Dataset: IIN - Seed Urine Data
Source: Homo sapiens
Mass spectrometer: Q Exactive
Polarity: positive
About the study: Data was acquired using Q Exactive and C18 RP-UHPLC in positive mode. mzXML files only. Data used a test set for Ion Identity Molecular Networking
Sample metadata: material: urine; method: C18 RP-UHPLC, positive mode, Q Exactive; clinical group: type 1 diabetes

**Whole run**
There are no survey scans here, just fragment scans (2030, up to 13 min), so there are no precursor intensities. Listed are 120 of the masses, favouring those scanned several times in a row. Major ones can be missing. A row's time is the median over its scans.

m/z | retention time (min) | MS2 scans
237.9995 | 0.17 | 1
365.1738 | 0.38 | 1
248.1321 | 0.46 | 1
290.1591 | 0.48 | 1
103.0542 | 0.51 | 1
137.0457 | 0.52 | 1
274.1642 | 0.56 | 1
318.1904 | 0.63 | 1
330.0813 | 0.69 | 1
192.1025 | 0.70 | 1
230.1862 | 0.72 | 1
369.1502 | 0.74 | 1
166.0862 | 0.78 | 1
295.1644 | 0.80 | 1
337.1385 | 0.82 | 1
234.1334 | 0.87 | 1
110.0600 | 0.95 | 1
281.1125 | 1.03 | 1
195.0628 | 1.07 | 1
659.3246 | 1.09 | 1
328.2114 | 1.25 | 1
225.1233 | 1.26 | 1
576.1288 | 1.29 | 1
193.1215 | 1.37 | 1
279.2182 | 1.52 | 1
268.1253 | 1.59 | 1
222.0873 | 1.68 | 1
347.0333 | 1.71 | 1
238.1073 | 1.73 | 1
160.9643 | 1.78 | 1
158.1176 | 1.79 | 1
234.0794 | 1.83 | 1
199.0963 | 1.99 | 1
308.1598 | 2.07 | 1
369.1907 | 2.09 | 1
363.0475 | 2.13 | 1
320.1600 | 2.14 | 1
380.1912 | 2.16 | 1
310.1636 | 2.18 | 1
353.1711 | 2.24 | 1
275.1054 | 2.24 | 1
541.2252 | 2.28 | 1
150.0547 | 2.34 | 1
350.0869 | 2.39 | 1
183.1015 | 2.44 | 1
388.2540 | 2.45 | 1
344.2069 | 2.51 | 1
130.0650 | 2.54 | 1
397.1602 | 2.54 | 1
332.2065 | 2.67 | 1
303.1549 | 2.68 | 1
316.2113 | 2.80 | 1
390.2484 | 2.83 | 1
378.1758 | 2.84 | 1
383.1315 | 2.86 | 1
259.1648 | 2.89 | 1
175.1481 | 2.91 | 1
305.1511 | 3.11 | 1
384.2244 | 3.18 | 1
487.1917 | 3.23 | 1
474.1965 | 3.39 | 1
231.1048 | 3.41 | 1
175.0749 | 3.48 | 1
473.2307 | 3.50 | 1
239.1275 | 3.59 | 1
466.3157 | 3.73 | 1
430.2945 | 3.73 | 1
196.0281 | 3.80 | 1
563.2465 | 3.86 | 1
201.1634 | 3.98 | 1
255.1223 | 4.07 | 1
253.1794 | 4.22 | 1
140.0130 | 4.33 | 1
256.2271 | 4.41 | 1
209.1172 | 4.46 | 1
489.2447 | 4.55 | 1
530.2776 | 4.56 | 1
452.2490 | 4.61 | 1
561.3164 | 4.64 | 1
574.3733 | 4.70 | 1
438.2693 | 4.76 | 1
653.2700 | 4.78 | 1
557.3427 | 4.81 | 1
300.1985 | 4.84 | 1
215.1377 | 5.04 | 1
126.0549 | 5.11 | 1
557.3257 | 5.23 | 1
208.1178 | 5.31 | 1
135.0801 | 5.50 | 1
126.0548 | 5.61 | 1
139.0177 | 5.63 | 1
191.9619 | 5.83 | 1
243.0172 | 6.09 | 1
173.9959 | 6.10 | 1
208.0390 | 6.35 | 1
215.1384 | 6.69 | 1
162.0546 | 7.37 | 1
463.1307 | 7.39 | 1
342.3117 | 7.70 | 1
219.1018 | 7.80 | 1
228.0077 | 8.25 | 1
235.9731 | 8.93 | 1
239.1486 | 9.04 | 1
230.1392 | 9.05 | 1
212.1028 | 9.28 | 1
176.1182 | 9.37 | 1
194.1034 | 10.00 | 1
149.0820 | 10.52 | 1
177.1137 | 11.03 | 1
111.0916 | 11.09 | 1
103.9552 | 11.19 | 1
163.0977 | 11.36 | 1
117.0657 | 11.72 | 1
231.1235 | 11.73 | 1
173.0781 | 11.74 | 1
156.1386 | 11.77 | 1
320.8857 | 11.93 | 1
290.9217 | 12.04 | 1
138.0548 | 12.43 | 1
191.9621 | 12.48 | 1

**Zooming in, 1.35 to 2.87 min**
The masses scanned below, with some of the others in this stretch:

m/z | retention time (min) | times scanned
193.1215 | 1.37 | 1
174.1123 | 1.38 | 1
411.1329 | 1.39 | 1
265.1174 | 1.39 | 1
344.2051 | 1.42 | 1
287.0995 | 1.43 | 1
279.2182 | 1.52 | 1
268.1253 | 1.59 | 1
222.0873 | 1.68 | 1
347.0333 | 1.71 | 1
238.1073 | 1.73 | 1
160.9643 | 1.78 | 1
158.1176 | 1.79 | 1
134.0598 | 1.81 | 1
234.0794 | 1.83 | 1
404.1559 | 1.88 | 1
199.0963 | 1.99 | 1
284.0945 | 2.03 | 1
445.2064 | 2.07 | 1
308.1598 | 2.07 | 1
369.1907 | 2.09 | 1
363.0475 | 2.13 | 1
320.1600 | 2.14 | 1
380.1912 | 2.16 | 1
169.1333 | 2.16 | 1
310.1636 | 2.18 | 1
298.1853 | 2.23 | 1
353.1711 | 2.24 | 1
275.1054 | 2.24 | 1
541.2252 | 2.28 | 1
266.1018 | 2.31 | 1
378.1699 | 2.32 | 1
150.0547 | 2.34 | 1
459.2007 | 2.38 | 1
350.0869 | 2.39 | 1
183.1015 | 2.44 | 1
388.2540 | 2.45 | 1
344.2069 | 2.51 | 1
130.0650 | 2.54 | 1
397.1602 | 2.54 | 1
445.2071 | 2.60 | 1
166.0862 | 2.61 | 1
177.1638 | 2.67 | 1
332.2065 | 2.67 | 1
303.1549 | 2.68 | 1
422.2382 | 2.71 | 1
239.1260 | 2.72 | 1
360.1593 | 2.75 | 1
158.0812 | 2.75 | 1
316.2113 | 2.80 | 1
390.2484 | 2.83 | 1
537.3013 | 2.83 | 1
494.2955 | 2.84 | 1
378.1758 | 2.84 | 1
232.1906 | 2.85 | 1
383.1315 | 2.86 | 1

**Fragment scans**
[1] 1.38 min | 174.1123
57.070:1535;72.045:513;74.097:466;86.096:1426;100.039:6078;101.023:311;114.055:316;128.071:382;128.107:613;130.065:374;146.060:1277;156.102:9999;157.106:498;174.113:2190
Ion C8H16NO3+, likely [M+H]+ of C8H15NO3; structure open. (p = 0.98).
Ranked candidates for C8H15NO3 [M+H]+:
4-(butylamino)-4-oxobutanoic acid, CCCCNC(=O)CCC(=O)O (10%)
none of these (90%)
Peaks:
57.070 = C4H9+
72.045 = C3H6NO+
74.097 = C4H12N+
86.096 = C5H12N+ (C3H4O3 lost)
100.039 = C4H6NO2+ (C4H10O lost)
128.107 = C7H14NO+ (CH2O2 lost)
156.102 = C8H14NO2+ (H2O lost)
174.113 = C8H16NO3+ precursor

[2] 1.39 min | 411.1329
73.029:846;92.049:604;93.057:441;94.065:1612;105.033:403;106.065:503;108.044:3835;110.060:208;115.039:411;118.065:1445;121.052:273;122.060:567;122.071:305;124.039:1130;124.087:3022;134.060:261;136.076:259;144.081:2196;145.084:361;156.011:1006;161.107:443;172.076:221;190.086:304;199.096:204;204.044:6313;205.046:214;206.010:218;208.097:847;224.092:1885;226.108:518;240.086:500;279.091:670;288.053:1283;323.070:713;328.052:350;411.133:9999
Ion C17H23N4O6S+, likely [M+H]+ of C17H22N4O6S; structure open. (p = 0.96). Likely class: Benzene and substituted derivatives.
Ranked candidates for C17H22N4O6S [M+H]+:
Cc1cc(C)nc(NS(=O)(=O)c2ccc(NC3OCC(O)C(O)C3O)cc2)n1 (in silico) (22%)
none of these (78%)
Peaks:
73.029 = C3H5O2+
92.049 = C6H6N+
94.065 = C6H8N+
105.033 = C7H5O+
106.065 = C7H8N+
108.044 = C6H6NO+
115.039 = C5H7O3+
118.065 = C8H8N+
122.060 = C7H8NO+
122.071 = C6H8N3+
124.039 = C6H6NO2+
124.087 = C6H10N3+
134.060 = C8H8NO+
136.076 = C8H10NO+
144.081 = C10H10N+
156.011 = C6H6NO2S+
161.107 = C10H13N2+
190.086 = C11H12NO2+
208.097 = C11H14NO3+
224.092 = C11H14NO4+
226.108 = C11H16NO4+
240.086 = C11H14NO5+
279.091 = C12H15N4O2S+
288.053 = C11H14NO6S+
323.070 = C14H15N2O5S+ (C3H8N2O lost)
411.133 = C17H23N4O6S+ precursor

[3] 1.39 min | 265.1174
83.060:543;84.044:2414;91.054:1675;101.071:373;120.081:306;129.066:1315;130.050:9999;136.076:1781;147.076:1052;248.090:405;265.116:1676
Phenylacetylglutamine, C13H16N2O4, [M+H]+, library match (level 2). SMILES NC(=O)CCC(NC(=O)Cc1ccccc1)C(=O)O. Compound class: Organic acids and derivatives / Carboxylic acids and derivatives.
Peaks:
83.060 = C4H7N2+
84.044 = C4H6NO+
91.054 = C7H7+ benzyl/tropylium
101.071 = C4H9N2O+
129.066 = C5H9N2O2+
130.050 = C5H8NO3+ (piece *C(CCC(N)=O)C(=O)O)
136.076 = C8H10NO+ (piece *NC(=O)Cc1ccccc1)
147.076 = C5H11N2O3+ (piece *NC(CCC(N)=O)C(=O)O)
265.116 = C13H17N2O4+ precursor

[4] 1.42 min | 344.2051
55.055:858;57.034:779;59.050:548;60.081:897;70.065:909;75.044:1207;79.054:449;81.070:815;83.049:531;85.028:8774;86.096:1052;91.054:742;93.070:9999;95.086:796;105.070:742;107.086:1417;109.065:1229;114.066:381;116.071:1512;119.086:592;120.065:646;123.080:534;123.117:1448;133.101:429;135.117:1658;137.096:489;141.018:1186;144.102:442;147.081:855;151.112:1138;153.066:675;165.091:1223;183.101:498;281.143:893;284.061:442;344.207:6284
[M+H]+ of CAR 10:2;O2, C17H29NO6 (rule-based lipid annotation).
Peaks:
55.055 = C4H7+
57.034 = C3H5O+
59.050 = C3H7O+
60.081 = C3H10N+
70.065 = C4H8N+
75.044 = C3H7O2+
79.054 = C6H7+
81.070 = C6H9+
83.049 = C5H7O+
85.028 = C4H5O2+
86.096 = C5H12N+
91.054 = C7H7+
93.070 = C7H9+
95.086 = C7H11+
105.070 = C8H9+
107.086 = C8H11+
109.065 = C7H9O+
116.071 = C5H10NO2+
119.086 = C9H11+
120.065 = C4H10NO3+
123.080 = C8H11O+
123.117 = C9H15+
133.101 = C10H13+
135.117 = C10H15+
137.096 = C9H13O+
141.018 = C6H5O4+
144.102 = C7H14NO2+
147.081 = C10H11O+
151.112 = C10H15O+
165.091 = C10H13O2+
183.101 = C10H15O3+
344.207 = C17H30NO6+ precursor

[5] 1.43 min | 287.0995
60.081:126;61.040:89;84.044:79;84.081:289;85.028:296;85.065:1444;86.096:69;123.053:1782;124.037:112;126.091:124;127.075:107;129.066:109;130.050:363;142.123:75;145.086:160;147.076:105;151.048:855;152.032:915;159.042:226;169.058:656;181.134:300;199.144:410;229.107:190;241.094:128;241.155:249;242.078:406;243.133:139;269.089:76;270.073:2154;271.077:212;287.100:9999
Elutes with scan 3, and together they fit one molecule, C13H16N2O4, as [M+H]+ there and [M+Na]+ here. Best structure, with high confidence: Phenylacetylglutamine, NC(=O)CCC(NC(=O)Cc1ccccc1)C(=O)O (C13H16N2O4, [M+Na]+). (p = 0.91). Likely class: Carboxylic acids and derivatives.
Ranked candidates for C13H16N2O4 [M+Na]+:
Phenylacetylglutamine, NC(=O)CCC(NC(=O)Cc1ccccc1)C(=O)O (91%)
none of these (9%)
Peaks:
60.081 = C3H10N+
84.081 = C5H10N+
85.028 = C4H5O2+
85.065 = C5H9O+
123.053 = C4H8N2NaO+
124.037 = C4H7NNaO2+
126.091 = C7H12NO+
127.075 = C7H11O2+
129.066 = C5H9N2O2+
130.050 = C5H8NO3+ (piece *C(CCC(N)=O)C(=O)O)
145.086 = C7H13O3+
147.076 = C5H11N2O3+ (piece *NC(CCC(N)=O)C(=O)O)
151.048 = C5H8N2NaO2+
152.032 = C5H7NNaO3+
159.042 = C8H8NaO2+
169.058 = C5H10N2NaO3+
241.094 = C12H14N2NaO2+ (CH2O2 lost)
242.078 = C12H13NNaO3+ (CH3NO lost)
270.073 = C13H13NNaO4+ (NH3 lost)
287.100 = C13H16N2NaO4+ precursor

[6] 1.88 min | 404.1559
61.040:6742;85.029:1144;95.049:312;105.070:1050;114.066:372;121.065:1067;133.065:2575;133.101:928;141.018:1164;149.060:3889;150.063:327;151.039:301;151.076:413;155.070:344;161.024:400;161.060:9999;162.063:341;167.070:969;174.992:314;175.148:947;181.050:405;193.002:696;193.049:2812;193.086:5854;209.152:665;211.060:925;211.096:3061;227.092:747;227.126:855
Ion formula probably C17H26NO10+. (p = 0.57).
Peaks:
85.029 = C4H5O2+
105.070 = C8H9+
121.065 = C8H9O+
133.065 = C9H9O+
133.101 = C10H13+
141.018 = C6H5O4+
149.060 = C9H9O2+
151.076 = C9H11O2+
161.024 = C9H5O3+
161.060 = C10H9O2+
167.070 = C9H11O3+
175.148 = C13H19+
181.050 = C9H9O4+
193.049 = C10H9O4+
193.086 = C11H13O3+
211.060 = C10H11O5+
211.096 = C11H15O4+
227.092 = C11H15O5+

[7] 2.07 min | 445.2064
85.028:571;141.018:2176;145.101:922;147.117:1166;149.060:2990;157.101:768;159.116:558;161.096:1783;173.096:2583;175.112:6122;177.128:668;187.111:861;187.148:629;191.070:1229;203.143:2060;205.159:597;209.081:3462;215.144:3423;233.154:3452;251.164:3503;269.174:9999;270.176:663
Ion C21H33O10+, likely [M+H]+ of C21H32O10; structure open. (p = 0.95).
Peaks:
85.028 = C4H5O2+
141.018 = C6H5O4+
145.101 = C11H13+
147.117 = C11H15+
149.060 = C9H9O2+
157.101 = C12H13+
159.116 = C12H15+
161.096 = C11H13O+
173.096 = C12H13O+
175.112 = C12H15O+
177.128 = C12H17O+
187.111 = C13H15O+
187.148 = C14H19+
191.070 = C11H11O3+
203.143 = C14H19O+
205.159 = C14H21O+
209.081 = C11H13O4+
215.144 = C15H19O+
233.154 = C15H21O2+
251.164 = C15H23O3+
269.174 = C15H25O4+

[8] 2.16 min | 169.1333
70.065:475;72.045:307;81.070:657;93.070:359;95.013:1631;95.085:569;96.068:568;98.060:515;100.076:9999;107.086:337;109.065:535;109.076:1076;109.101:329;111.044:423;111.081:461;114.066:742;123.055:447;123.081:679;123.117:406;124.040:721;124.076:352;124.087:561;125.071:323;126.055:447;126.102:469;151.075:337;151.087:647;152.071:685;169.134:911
Ion formula probably C9H17N2O+. Another ion of the same compound would help confirm this. (p = 0.62).
Peaks:
70.065 = C4H8N+ (C5H9NO lost)
81.070 = C6H9+ (C3H8N2O lost)
95.085 = C7H11+ (C2H6N2O lost)
98.060 = C5H8NO+ (C4H9N lost)
100.076 = C5H10NO+ (C4H7N lost)
109.065 = C7H9O+ (C2H8N2 lost)
109.076 = C6H9N2+ (C3H8O lost)
111.081 = C7H11O+ (C2H6N2 lost)
123.081 = C8H11O+ (CH6N2 lost)
169.134 = C9H17N2O+ precursor

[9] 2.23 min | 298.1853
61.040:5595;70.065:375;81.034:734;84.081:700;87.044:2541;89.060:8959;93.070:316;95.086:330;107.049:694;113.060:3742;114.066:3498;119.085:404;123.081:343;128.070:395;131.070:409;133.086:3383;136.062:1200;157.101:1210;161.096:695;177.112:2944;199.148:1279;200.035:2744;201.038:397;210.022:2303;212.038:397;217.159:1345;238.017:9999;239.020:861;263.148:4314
Ion formula C12H28NO7+; adduct and structure open. This scan alone may not settle the call.

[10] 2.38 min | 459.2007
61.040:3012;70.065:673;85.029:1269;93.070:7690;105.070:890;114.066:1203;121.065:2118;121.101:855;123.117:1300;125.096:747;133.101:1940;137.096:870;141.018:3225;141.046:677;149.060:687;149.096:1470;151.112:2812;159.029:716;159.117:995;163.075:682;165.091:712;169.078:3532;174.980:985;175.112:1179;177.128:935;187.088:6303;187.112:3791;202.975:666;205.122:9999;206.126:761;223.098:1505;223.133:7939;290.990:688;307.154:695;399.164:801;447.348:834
Ion formula probably C25H31O8+. (p = 0.61).
Peaks:
85.029 = C4H5O2+
93.070 = C7H9+
105.070 = C8H9+
121.065 = C8H9O+
121.101 = C9H13+
123.117 = C9H15+
125.096 = C8H13O+
133.101 = C10H13+
137.096 = C9H13O+
141.018 = C6H5O4+
149.060 = C9H9O2+
149.096 = C10H13O+
151.112 = C10H15O+
159.029 = C6H7O5+
159.117 = C12H15+
163.075 = C10H11O2+
165.091 = C10H13O2+
175.112 = C12H15O+
177.128 = C12H17O+
187.112 = C13H15O+
205.122 = C13H17O2+
223.133 = C13H19O3+
307.154 = C17H23O5+

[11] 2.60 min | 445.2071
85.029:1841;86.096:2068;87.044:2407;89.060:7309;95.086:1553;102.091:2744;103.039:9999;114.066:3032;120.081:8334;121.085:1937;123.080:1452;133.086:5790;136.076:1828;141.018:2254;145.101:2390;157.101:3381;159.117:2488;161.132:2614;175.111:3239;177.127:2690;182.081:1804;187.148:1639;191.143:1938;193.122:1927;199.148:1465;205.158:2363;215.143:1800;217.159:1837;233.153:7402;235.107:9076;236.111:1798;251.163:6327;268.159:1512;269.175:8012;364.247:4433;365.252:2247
Candidate ion formulas, none certain: C22H29N4O6+ 0.31. Neutral losses: SO3 to 365.252, C6H8O6 to 269.175. Low-mass fragments fit 161.132 C12H17+, 159.117 C12H15+, 157.101 C12H13+, 145.101 C11H13+, 141.018 C6H5O4+, 136.076 C8H10NO+, 133.086 C6H13O3+, 123.080 C8H11O+, 120.081 C8H10N+, 114.066 C4H8N3O+, 103.039 C4H7O3+, 102.091 C5H12NO+, 95.086 C7H11+, 89.060 C4H9O2+, 87.044 C4H7O2+, 86.096 C5H12N+, 85.029 C4H5O2+. Often a marker: 136.076 (tyrosine immonium), 133.086 (polyethylene glycol unit), 120.081 (phenylalanine immonium); isomers are possible.

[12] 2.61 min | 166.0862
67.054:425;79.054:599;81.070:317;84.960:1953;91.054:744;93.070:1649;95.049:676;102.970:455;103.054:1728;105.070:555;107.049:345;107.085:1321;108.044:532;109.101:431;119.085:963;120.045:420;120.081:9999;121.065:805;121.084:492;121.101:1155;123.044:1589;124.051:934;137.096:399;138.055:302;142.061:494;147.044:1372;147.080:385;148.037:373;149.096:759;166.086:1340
Ion C9H12NO2+, likely [M+H]+ of C9H11NO2; structure open. (p = 0.90).
Ranked candidates for C9H11NO2 [M+H]+:
Phenylalanine, NC(Cc1ccccc1)C(=O)O (24%)
none of these (76%)
Peaks:
67.054 = C5H7+ (C4H5NO2 lost)
79.054 = C6H7+ (C3H5NO2 lost)
91.054 = C7H7+ (C2H5NO2 lost)
93.070 = C7H9+ (C2H3NO2 lost)
95.049 = C6H7O+ (C3H5NO lost)
103.054 = C8H7+ (CH5NO2 lost)
105.070 = C8H9+ (CH3NO2 lost)
107.085 = C8H11+ (CHNO2 lost)
108.044 = C6H6NO+ (C3H6O lost)
120.045 = C7H6NO+ (C2H6O lost)
120.081 = C8H10N+ (CH2O2 lost)
121.065 = C8H9O+ (CH3NO lost)
123.044 = C7H7O2+ (C2H5N lost)
166.086 = C9H12NO2+ precursor

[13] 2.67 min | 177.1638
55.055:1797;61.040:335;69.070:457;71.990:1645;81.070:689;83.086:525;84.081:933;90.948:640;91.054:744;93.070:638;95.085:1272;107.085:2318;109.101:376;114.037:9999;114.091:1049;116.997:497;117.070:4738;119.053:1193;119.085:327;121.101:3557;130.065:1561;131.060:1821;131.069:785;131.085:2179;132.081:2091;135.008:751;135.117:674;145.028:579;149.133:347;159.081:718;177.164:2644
Ion formula probably C13H21+. Some main peaks are unassigned, so the spectrum may be mixed.

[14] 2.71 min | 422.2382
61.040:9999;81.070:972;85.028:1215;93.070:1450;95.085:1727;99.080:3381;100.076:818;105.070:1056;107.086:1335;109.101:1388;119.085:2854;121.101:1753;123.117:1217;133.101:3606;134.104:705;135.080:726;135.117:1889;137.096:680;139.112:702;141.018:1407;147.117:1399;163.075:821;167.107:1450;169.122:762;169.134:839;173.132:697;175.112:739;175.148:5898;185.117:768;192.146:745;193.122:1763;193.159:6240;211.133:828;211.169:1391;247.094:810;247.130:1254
Ion C19H36NO9+, likely [M+NH4]+ of C19H32O9; structure open. (p = 0.89).
Peaks:
81.070 = C6H9+
85.028 = C4H5O2+
93.070 = C7H9+
95.085 = C7H11+
99.080 = C6H11O+
105.070 = C8H9+
107.086 = C8H11+
109.101 = C8H13+
119.085 = C9H11+
121.101 = C9H13+
123.117 = C9H15+
133.101 = C10H13+
135.080 = C9H11O+
135.117 = C10H15+
137.096 = C9H13O+
139.112 = C9H15O+
141.018 = C6H5O4+
147.117 = C11H15+
163.075 = C10H11O2+
167.107 = C10H15O2+
169.122 = C10H17O2+
173.132 = C13H17+
175.112 = C12H15O+
175.148 = C13H19+
185.117 = C10H17O3+
193.122 = C12H17O2+
193.159 = C13H21O+
211.133 = C12H19O3+
211.169 = C13H23O2+

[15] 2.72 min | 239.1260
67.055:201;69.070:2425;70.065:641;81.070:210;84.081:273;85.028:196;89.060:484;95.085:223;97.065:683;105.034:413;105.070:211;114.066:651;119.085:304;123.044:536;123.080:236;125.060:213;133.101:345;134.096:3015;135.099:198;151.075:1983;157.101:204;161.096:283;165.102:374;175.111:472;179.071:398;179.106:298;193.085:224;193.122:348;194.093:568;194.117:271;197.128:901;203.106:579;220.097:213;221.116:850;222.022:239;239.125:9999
Neutral losses: H2O to 221.116, 2 H2O to 203.106, CH2O2 to 193.122. Low-mass fragments fit 165.102 C9H13N2O+, 134.096 C9H12N+, 125.060 C7H9O2+, 123.080 C8H11O+, 123.044 C7H7O2+, 119.085 C9H11+, 114.066 C4H8N3O+, 105.070 C8H9+, 97.065 C6H9O+, 95.085 C7H11+, 89.060 C4H9O2+, 85.028 C4H5O2+, 84.081 C5H10N+, 81.070 C6H9+, 70.065 C4H8N+, 69.070 C5H9+, 67.055 C5H7+. Often a marker: 89.060 (polyethylene glycol unit), 70.065 (proline immonium); isomers are possible.

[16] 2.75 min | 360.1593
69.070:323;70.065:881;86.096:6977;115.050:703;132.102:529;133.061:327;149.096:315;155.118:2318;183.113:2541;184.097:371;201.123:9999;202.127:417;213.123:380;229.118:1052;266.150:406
Low-mass fragments fit 155.118 C8H15N2O+, 132.102 C6H14NO2+, 115.050 C4H7N2O2+, 86.096 C5H12N+, 70.065 C4H8N+. Often a marker: 86.096 (leucine or isoleucine immonium); isomers are possible.

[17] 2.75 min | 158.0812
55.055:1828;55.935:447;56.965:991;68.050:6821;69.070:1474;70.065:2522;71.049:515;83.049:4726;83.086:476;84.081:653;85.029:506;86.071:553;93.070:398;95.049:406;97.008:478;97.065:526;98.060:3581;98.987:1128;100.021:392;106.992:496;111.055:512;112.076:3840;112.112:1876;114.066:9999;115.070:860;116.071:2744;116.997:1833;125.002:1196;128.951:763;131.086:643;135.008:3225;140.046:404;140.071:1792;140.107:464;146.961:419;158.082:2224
Ion C7H12NO3+, likely [M+H]+ of C7H11NO3; structure open. (p = 0.86).
Peaks:
55.055 = C4H7+
68.050 = C4H6N+ (C3H6O3 lost)
69.070 = C5H9+ (C2H3NO3 lost)
70.065 = C4H8N+ (C3H4O3 lost)
71.049 = C4H7O+ (C3H5NO2 lost)
83.049 = C5H7O+ (C2H5NO2 lost)
83.086 = C6H11+ (CHNO3 lost)
84.081 = C5H10N+ (C2H2O3 lost)
85.029 = C4H5O2+ (C3H7NO lost)
95.049 = C6H7O+ (CH5NO2 lost)
97.065 = C6H9O+ (CH3NO2 lost)
98.060 = C5H8NO+ (C2H4O2 lost)
112.076 = C6H10NO+ (CH2O2 lost)
140.071 = C7H10NO2+ (H2O lost)
158.082 = C7H12NO3+ precursor

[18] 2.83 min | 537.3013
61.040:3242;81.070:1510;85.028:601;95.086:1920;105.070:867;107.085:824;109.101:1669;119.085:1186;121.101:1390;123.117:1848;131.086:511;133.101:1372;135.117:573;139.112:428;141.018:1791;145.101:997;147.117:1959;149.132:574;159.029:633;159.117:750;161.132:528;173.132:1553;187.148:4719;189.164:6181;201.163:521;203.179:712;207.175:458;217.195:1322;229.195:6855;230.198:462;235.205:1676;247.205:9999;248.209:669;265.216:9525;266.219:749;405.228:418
Candidate ion formulas, none certain: C24H45N2O11+ 0.45. Low-mass fragments fit 173.132 C13H17+, 161.132 C12H17+, 159.117 C12H15+, 149.132 C11H17+, 147.117 C11H15+, 145.101 C11H13+, 135.117 C10H15+, 133.101 C10H13+, 131.086 C10H11+, 123.117 C9H15+, 121.101 C9H13+, 119.085 C9H11+, 109.101 C8H13+, 107.085 C8H11+, 105.070 C8H9+, 95.086 C7H11+, 85.028 C4H5O2+, 81.070 C6H9+.

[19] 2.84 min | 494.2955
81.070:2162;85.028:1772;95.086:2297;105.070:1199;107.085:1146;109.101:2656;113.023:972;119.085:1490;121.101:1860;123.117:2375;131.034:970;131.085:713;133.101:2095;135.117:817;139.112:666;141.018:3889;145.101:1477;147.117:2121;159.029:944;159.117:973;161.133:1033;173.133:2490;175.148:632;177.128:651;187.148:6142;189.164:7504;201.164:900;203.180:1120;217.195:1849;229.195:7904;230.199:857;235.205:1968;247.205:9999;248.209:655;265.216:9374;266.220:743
Candidate ion formulas, none certain: C23H44NO10+ 0.83. If right, neutral C23H40O10, [M+NH4]+. Under C23H44NO10+: fragments: 265.216 C17H29O2+, 247.205 C17H27O+, 235.205 C16H27O+, 229.195 C17H25+, 217.195 C16H25+, 203.180 C15H23+, 201.164 C15H21+, 189.164 C14H21+, 187.148 C14H19+, 177.128 C12H17O+, 175.148 C13H19+, 173.133 C13H17+, 161.133 C12H17+, 159.117 C12H15+, 159.029 C6H7O5+, 147.117 C11H15+, 145.101 C11H13+, 141.018 C6H5O4+, 139.112 C9H15O+, 135.117 C10H15+, 133.101 C10H13+, 131.085 C10H11+, 131.034 C5H7O4+, 123.117 C9H15+, 121.101 C9H13+, 119.085 C9H11+, 113.023 C5H5O3+, 109.101 C8H13+, 107.085 C8H11+, 105.070 C8H9+, 95.086 C7H11+, 85.028 C4H5O2+, 81.070 C6H9+.

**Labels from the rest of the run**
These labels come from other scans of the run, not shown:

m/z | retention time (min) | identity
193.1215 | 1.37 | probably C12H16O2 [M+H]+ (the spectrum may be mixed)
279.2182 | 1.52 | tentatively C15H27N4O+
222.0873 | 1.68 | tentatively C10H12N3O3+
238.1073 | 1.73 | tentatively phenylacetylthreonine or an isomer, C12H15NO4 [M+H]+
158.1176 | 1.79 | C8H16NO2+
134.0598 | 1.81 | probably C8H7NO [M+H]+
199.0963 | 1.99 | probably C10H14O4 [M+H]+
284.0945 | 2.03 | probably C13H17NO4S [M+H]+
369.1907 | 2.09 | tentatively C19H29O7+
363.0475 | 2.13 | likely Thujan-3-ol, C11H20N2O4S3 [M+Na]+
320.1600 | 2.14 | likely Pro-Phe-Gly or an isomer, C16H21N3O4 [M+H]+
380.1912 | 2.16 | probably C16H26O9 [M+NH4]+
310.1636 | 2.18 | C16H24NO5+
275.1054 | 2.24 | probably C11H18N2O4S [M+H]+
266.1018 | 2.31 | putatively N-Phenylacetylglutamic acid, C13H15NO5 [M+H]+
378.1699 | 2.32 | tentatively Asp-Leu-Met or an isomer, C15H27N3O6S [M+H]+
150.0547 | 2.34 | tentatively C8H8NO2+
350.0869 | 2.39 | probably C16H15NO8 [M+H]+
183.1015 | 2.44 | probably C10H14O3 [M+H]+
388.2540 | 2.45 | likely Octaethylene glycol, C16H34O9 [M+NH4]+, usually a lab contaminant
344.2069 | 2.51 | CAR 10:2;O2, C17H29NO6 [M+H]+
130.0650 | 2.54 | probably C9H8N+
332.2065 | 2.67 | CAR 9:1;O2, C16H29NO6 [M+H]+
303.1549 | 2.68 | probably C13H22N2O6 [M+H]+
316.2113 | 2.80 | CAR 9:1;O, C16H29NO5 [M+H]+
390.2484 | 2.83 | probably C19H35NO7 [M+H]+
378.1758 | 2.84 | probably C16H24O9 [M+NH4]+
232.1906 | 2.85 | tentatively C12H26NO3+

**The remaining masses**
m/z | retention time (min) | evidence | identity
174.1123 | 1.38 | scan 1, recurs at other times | probably C8H15NO3 [M+H]+ (perhaps background, or a peak's tail)
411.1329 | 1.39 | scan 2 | probably C17H22N4O6S [M+H]+
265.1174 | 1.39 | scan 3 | putatively Phenylacetylglutamine, C13H16N2O4 [M+H]+
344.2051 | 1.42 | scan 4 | CAR 10:2;O2, C17H29NO6 [M+H]+
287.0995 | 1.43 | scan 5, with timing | probably [M+Na]+ of the molecule that gives 265.1174 (putatively Phenylacetylglutamine)
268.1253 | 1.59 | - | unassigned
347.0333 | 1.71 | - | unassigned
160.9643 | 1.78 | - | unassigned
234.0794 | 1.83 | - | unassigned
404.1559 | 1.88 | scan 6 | tentatively C17H26NO10+
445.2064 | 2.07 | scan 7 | probably C21H32O10 [M+H]+
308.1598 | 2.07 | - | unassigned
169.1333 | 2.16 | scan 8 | tentatively C9H17N2O+
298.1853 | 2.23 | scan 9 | probably C12H28NO7+
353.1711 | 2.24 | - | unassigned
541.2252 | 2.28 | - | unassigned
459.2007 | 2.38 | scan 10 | tentatively C25H31O8+
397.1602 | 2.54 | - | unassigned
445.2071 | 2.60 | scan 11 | unassigned
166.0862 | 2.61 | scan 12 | probably C9H11NO2 [M+H]+
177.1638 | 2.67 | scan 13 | tentatively C13H21+ (the spectrum may be mixed)
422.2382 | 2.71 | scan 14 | probably C19H32O9 [M+NH4]+
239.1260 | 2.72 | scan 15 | unassigned
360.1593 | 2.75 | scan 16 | unassigned
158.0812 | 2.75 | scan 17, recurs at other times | probably C7H11NO3 [M+H]+ (perhaps background, or a peak's tail)
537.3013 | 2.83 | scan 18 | unassigned
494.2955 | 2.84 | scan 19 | unassigned
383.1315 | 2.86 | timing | probably [M+Na]+ of the molecule that gives 378.1758 (C16H24O9)

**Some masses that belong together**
- At 1.39 min, 2 masses probably come from one molecule, putatively Phenylacetylglutamine (C13H16N2O4): 265.1174 [M+H]+ and 287.0995 [M+Na]+.
- At 2.84 min, 2 masses probably come from one molecule, C16H24O9: 378.1758 [M+NH4]+ and 383.1315 [M+Na]+.